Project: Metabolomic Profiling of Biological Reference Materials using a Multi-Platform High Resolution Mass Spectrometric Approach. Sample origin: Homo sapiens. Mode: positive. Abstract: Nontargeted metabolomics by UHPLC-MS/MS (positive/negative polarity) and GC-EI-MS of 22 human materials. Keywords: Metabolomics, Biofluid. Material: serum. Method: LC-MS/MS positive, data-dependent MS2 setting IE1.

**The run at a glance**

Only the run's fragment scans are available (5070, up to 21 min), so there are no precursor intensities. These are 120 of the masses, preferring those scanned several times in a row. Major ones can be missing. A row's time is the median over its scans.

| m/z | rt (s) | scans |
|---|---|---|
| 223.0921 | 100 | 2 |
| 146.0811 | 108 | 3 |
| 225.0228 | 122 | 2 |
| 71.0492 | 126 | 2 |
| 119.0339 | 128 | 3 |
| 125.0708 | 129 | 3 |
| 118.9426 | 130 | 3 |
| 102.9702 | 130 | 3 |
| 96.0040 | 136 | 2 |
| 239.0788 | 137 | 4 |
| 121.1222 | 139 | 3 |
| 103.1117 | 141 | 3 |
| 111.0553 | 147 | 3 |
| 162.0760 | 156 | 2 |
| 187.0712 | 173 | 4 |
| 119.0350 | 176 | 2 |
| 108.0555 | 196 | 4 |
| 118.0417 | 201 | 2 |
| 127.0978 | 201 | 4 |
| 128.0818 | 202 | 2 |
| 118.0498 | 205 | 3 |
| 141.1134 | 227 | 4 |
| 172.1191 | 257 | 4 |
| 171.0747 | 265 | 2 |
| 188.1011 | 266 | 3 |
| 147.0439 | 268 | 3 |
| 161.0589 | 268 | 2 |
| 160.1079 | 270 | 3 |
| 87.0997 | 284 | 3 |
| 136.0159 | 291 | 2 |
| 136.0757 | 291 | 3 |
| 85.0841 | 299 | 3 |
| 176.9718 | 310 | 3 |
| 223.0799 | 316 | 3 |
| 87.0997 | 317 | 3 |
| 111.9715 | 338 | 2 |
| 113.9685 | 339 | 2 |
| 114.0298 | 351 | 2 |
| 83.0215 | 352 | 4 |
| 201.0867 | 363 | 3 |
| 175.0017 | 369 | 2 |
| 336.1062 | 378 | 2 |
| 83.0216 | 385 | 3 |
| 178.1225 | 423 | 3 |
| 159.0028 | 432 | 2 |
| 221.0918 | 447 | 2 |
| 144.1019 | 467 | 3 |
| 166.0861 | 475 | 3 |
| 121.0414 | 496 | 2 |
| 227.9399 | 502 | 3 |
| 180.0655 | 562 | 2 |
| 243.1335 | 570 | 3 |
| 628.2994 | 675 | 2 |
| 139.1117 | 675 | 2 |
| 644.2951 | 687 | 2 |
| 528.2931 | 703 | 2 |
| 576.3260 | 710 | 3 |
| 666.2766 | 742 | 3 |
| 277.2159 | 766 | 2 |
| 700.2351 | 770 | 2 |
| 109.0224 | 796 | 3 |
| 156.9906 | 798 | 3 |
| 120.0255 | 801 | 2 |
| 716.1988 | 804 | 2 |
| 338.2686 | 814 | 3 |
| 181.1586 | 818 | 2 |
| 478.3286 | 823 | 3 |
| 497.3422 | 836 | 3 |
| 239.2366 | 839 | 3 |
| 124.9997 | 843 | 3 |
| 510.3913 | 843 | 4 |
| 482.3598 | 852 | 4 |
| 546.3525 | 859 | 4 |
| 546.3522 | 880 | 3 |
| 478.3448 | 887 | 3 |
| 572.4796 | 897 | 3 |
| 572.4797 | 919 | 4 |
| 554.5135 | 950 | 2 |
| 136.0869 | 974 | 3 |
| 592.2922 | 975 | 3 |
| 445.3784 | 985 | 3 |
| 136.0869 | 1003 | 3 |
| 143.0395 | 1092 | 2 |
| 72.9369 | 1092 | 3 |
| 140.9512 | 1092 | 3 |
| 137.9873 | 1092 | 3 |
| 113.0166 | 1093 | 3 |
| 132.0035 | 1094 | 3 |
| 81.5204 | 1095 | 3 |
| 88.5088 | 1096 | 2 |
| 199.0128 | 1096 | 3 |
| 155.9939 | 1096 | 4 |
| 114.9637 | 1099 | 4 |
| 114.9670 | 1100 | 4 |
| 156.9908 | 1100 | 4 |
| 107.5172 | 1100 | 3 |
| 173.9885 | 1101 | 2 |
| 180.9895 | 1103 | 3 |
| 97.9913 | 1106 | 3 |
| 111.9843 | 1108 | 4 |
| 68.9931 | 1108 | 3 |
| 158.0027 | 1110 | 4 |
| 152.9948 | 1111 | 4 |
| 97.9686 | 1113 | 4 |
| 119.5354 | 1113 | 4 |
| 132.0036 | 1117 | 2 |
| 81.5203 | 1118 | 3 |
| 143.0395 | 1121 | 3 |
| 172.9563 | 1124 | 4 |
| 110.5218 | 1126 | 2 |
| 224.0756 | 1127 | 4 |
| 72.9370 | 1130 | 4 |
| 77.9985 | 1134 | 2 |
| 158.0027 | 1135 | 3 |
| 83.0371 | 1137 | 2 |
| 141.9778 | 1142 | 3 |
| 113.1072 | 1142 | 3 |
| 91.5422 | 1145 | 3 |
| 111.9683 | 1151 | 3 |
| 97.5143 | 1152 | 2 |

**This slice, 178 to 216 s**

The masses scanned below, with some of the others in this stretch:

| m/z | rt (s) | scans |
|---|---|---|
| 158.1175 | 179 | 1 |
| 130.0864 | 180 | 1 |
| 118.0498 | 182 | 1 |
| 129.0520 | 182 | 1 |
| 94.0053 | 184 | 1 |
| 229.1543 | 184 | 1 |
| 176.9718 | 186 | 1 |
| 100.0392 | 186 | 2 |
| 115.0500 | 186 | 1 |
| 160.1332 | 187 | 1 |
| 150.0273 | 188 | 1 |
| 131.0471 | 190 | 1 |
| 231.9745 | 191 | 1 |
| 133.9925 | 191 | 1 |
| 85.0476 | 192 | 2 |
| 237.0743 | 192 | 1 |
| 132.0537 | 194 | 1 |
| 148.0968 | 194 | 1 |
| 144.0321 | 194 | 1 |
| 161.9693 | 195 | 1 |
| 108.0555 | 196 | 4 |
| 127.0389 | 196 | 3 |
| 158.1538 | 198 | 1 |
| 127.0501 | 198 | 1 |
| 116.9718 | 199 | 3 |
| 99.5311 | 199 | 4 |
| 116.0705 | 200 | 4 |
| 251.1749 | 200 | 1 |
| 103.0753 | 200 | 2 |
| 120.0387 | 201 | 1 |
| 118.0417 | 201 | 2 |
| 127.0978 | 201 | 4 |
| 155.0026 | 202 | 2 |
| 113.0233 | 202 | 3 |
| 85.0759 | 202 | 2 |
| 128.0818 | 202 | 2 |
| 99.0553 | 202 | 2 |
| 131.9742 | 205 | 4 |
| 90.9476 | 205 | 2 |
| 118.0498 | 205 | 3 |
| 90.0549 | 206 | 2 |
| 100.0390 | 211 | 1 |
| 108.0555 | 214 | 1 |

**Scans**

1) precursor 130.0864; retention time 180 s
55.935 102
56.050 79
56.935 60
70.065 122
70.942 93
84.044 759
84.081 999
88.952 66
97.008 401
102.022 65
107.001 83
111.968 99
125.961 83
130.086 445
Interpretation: The ion is C6H12NO2+. Class: Carboxylic acids and derivatives.
Fragment ions: 56.050: C3H6N+ (C3H6O2 lost); 70.065: C4H8N+ (C2H4O2 lost); 84.044: C4H6NO+ (C2H6O lost); 84.081: C5H10N+ (CH2O2 lost); 130.086: precursor

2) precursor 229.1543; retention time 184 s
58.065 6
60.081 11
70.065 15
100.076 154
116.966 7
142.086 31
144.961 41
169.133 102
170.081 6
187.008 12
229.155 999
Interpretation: The ion is C11H21N2O3+.
Fragment ions: 60.081: C3H10N+; 70.065: C4H8N+; 100.076: C5H10NO+; 142.086: C7H12NO2+ (C4H9NO lost); 169.133: C9H17N2O+ (C2H4O2 lost); 170.081: C8H12NO3+ (C3H9N lost); 229.155: precursor
Possible structures (probability): Tmap, CC(C(=O)N1CCCC1C(=O)[O-])[N+](C)(C)C as [M]+, p=9%; C[N+](C)(C)CC(=O)N1CCCC1CC(=O)O as [M]+ (in silico), p=6%; something else, p=85%

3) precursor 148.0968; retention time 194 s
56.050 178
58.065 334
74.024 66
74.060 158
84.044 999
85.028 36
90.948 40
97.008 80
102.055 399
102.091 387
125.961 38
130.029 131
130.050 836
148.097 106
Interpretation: The ion is C6H14NO3+.
Fragment ions: 56.050: C3H6N+ (C3H8O3 lost); 58.065: C3H8N+ (C3H6O3 lost); 74.024: C2H4NO2+ (C4H10O lost); 74.060: C3H8NO+ (C3H6O2 lost); 84.044: C4H6NO+; 102.055: C4H8NO2+ (C2H6O lost); 102.091: C5H12NO+ (CH2O2 lost); 148.097: precursor

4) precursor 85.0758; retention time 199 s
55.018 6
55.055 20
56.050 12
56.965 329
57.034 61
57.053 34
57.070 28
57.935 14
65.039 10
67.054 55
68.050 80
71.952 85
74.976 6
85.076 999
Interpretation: Ion formula probably C4H9N2+.

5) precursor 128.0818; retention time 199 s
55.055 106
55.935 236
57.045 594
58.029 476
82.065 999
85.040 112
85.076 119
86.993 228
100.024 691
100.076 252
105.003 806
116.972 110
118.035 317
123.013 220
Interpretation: Ion formula probably C5H10N3O+.

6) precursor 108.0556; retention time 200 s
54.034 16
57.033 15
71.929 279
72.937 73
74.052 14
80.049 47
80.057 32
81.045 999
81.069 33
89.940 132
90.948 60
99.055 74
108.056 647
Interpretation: Ion C5H6N3+, likely [M+H]+ of C5H5N3; structure open.
Fragment ions: 81.045: C4H5N2+ (HCN lost); 108.056: precursor
Possible structures for C5H5N3 [M+H]+ (probability): 2-(1H-pyrazol-5-yl)acetonitrile, N#CCc1ccn[nH]1, p=7%; 2-(1H-imidazol-5-yl)acetonitrile, N#CCc1cnc[nH]1, p=7%; something else, p=86%

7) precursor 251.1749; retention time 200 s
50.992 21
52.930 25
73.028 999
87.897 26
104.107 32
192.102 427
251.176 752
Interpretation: Ion formula probably C14H23N2O2+.
Fragment ions: 73.028: C3H5O2+; 192.102: C11H14NO2+ (C3H9N lost); 251.176: precursor

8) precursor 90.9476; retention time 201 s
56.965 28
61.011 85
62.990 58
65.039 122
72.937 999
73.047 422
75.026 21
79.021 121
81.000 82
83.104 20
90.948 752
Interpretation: Mass differences fit H2O to 72.937. Formula: undetermined. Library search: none.

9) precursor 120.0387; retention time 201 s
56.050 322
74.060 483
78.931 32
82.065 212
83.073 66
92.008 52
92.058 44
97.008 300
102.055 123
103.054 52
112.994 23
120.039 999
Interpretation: Mass differences fit C2H4 to 92.008. Formula: undetermined. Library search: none.

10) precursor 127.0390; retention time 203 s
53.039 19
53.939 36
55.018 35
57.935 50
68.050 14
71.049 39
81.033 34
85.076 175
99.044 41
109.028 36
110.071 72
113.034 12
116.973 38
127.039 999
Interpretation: The ion is C6H7O3+.

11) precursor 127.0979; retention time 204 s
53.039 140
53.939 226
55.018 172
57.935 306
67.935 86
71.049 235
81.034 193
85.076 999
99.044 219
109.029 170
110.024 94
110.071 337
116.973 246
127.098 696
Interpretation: Ion C5H11N4+, likely [M+H]+ of C5H10N4; structure open.

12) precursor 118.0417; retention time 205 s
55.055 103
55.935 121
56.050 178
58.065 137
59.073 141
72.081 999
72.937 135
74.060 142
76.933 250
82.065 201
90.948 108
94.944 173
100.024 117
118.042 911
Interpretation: Mass differences fit HCl to 82.065. Low-mass fragments fit 82.065 C5H8N+, 58.065 C3H8N+, 56.050 C3H6N+, 55.055 C4H7+. Formula: undetermined. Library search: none.

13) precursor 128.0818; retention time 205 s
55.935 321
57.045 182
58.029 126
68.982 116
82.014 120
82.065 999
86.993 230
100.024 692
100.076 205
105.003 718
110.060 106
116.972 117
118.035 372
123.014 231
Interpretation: Ion formula probably C5H10N3O+.

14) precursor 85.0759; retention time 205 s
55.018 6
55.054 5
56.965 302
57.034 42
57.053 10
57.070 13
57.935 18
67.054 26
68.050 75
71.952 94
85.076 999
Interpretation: Ion formula probably C4H9N2+.

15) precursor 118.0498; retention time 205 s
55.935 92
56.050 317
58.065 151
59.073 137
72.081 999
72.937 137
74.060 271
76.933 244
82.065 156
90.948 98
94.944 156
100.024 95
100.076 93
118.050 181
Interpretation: Ion C4H8NO3+, likely [M+H]+ of C4H7NO3; structure open.

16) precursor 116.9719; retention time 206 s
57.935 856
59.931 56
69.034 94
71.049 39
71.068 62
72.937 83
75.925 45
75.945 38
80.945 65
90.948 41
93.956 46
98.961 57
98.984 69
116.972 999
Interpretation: Reads as inorganic or metal-containing ion.

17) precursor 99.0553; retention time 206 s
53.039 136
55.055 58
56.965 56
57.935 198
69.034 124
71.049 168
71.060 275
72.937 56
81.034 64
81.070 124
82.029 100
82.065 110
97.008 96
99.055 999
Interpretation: The ion is C4H7N2O+.

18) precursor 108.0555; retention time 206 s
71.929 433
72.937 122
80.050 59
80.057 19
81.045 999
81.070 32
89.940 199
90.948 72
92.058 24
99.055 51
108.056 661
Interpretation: Ion C5H6N3+, likely [M+H]+ of C5H5N3; structure open.
Fragment ions: 81.045: C4H5N2+ (HCN lost); 108.056: precursor
Possible structures for C5H5N3 [M+H]+ (probability): 2-(1H-pyrazol-5-yl)acetonitrile, N#CCc1ccn[nH]1, p=7%; 2-(1H-imidazol-5-yl)acetonitrile, N#CCc1cnc[nH]1, p=7%; something else, p=86%

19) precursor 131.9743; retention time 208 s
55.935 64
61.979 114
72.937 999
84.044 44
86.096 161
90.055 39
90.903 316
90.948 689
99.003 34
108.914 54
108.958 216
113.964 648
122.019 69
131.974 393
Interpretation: Likely iron adduct ion: FeC2H6NO2+.

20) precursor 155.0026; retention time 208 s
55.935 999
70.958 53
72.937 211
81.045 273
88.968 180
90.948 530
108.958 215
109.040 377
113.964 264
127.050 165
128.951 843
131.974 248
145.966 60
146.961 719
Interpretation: Reads as inorganic or metal-containing ion.

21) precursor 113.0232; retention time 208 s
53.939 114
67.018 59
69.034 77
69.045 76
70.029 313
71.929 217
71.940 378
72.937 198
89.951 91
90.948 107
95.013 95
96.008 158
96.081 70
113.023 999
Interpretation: Mass differences fit H2O to 95.013, CO2 to 69.034, CH2O2 to 67.018. Low-mass fragments fit 95.013 C5H3O2+, 69.034 C4H5O+, 67.018 C4H3O+. Formula: undetermined. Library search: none.

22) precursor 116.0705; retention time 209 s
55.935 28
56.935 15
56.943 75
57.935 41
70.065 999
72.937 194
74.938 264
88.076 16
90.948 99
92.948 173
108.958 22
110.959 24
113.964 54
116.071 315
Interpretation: Likely Proline, O=C(O)C1CCCN1 (C5H9NO2, [M+H]+).
Fragment ions: 70.065: C4H8N+ pyrrolinium (proline/pyrrolidine immonium); 116.071: precursor
Possible structures for C5H9NO2 [M+H]+ (probability): Proline, O=C(O)C1CCCN1, p=82%; something else, p=18%

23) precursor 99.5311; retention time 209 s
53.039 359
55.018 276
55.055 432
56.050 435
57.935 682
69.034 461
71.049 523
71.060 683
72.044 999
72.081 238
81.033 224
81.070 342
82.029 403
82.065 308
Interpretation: Formula: undetermined. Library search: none.

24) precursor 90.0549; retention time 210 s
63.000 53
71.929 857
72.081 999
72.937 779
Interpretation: Ion formula probably C3H8NO2+. Much of the strong signal is not assigned to this ion.

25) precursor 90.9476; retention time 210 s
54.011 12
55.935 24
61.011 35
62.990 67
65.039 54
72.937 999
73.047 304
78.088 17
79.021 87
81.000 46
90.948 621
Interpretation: Mass differences fit H2O to 72.937. Formula: undetermined. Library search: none.

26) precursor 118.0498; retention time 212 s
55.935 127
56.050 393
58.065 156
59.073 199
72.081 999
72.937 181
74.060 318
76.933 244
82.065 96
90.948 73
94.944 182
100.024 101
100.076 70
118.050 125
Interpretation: Ion C4H8NO3+, likely [M+H]+ of C4H7NO3; structure open.

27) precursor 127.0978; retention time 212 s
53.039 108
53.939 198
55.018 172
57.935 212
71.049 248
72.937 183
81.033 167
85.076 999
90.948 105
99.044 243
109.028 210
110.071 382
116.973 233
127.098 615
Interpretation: Ion C5H11N4+, likely [M+H]+ of C5H10N4; structure open.

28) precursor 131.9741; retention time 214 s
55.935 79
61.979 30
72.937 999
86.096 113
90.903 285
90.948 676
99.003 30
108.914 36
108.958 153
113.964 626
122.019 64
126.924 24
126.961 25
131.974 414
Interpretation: Reads as inorganic or metal-containing ion.

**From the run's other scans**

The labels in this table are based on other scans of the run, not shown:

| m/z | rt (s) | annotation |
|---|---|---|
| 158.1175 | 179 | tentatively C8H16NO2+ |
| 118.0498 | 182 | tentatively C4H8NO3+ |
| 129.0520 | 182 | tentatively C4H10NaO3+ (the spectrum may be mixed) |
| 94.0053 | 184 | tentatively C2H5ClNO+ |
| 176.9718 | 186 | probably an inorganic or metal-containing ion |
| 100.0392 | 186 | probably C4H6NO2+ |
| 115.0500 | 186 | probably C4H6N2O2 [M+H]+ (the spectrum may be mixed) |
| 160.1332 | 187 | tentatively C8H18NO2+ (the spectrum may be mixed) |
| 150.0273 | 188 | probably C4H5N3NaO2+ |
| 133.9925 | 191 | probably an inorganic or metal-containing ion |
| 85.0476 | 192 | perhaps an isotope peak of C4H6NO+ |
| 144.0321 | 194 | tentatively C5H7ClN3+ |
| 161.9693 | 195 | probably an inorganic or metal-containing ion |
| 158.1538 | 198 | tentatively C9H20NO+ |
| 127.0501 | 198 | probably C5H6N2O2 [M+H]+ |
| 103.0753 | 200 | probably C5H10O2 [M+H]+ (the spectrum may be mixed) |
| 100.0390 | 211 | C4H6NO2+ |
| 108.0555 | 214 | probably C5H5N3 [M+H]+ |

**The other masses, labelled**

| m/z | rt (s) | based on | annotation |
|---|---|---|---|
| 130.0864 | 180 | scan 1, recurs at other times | C6H12NO2+ (perhaps background, or a peak's tail) |
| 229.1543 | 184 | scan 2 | C11H21N2O3+ |
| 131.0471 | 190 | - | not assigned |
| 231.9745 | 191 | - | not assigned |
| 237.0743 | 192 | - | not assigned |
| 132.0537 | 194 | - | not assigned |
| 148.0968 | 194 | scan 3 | C6H14NO3+ |
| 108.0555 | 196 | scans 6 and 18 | probably C5H5N3 [M+H]+ |
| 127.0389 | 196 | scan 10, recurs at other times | probably C6H7O3+ (perhaps background, or a peak's tail) |
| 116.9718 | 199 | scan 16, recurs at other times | probably an inorganic or metal-containing ion (perhaps background, or a peak's tail) |
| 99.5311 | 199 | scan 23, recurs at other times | not assigned (perhaps background, or a peak's tail) |
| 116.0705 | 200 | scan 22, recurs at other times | likely Proline, C5H9NO2 [M+H]+ (perhaps background, or a peak's tail) |
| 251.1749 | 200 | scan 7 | tentatively C14H23N2O2+ |
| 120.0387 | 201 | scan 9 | not assigned |
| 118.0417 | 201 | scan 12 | not assigned |
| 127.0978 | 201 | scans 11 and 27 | probably C5H10N4 [M+H]+ |
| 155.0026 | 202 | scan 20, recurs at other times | probably an inorganic or metal-containing ion (perhaps background, or a peak's tail) |
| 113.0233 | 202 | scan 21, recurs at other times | not assigned (perhaps background, or a peak's tail) |
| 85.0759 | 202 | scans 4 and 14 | tentatively C4H9N2+ |
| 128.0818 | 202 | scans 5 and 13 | tentatively C5H10N3O+ |
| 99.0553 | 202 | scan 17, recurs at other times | probably C4H7N2O+ (perhaps background, or a peak's tail) |
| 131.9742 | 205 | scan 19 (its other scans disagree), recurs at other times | probably an iron adduct ion (perhaps background, or a peak's tail) |
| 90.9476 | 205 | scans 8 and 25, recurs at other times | not assigned (perhaps background, or a peak's tail) |
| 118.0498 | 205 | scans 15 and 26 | probably C4H7NO3 [M+H]+ |
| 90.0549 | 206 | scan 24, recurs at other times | tentatively C3H8NO2+ (the spectrum may be mixed) (perhaps background, or a peak's tail) |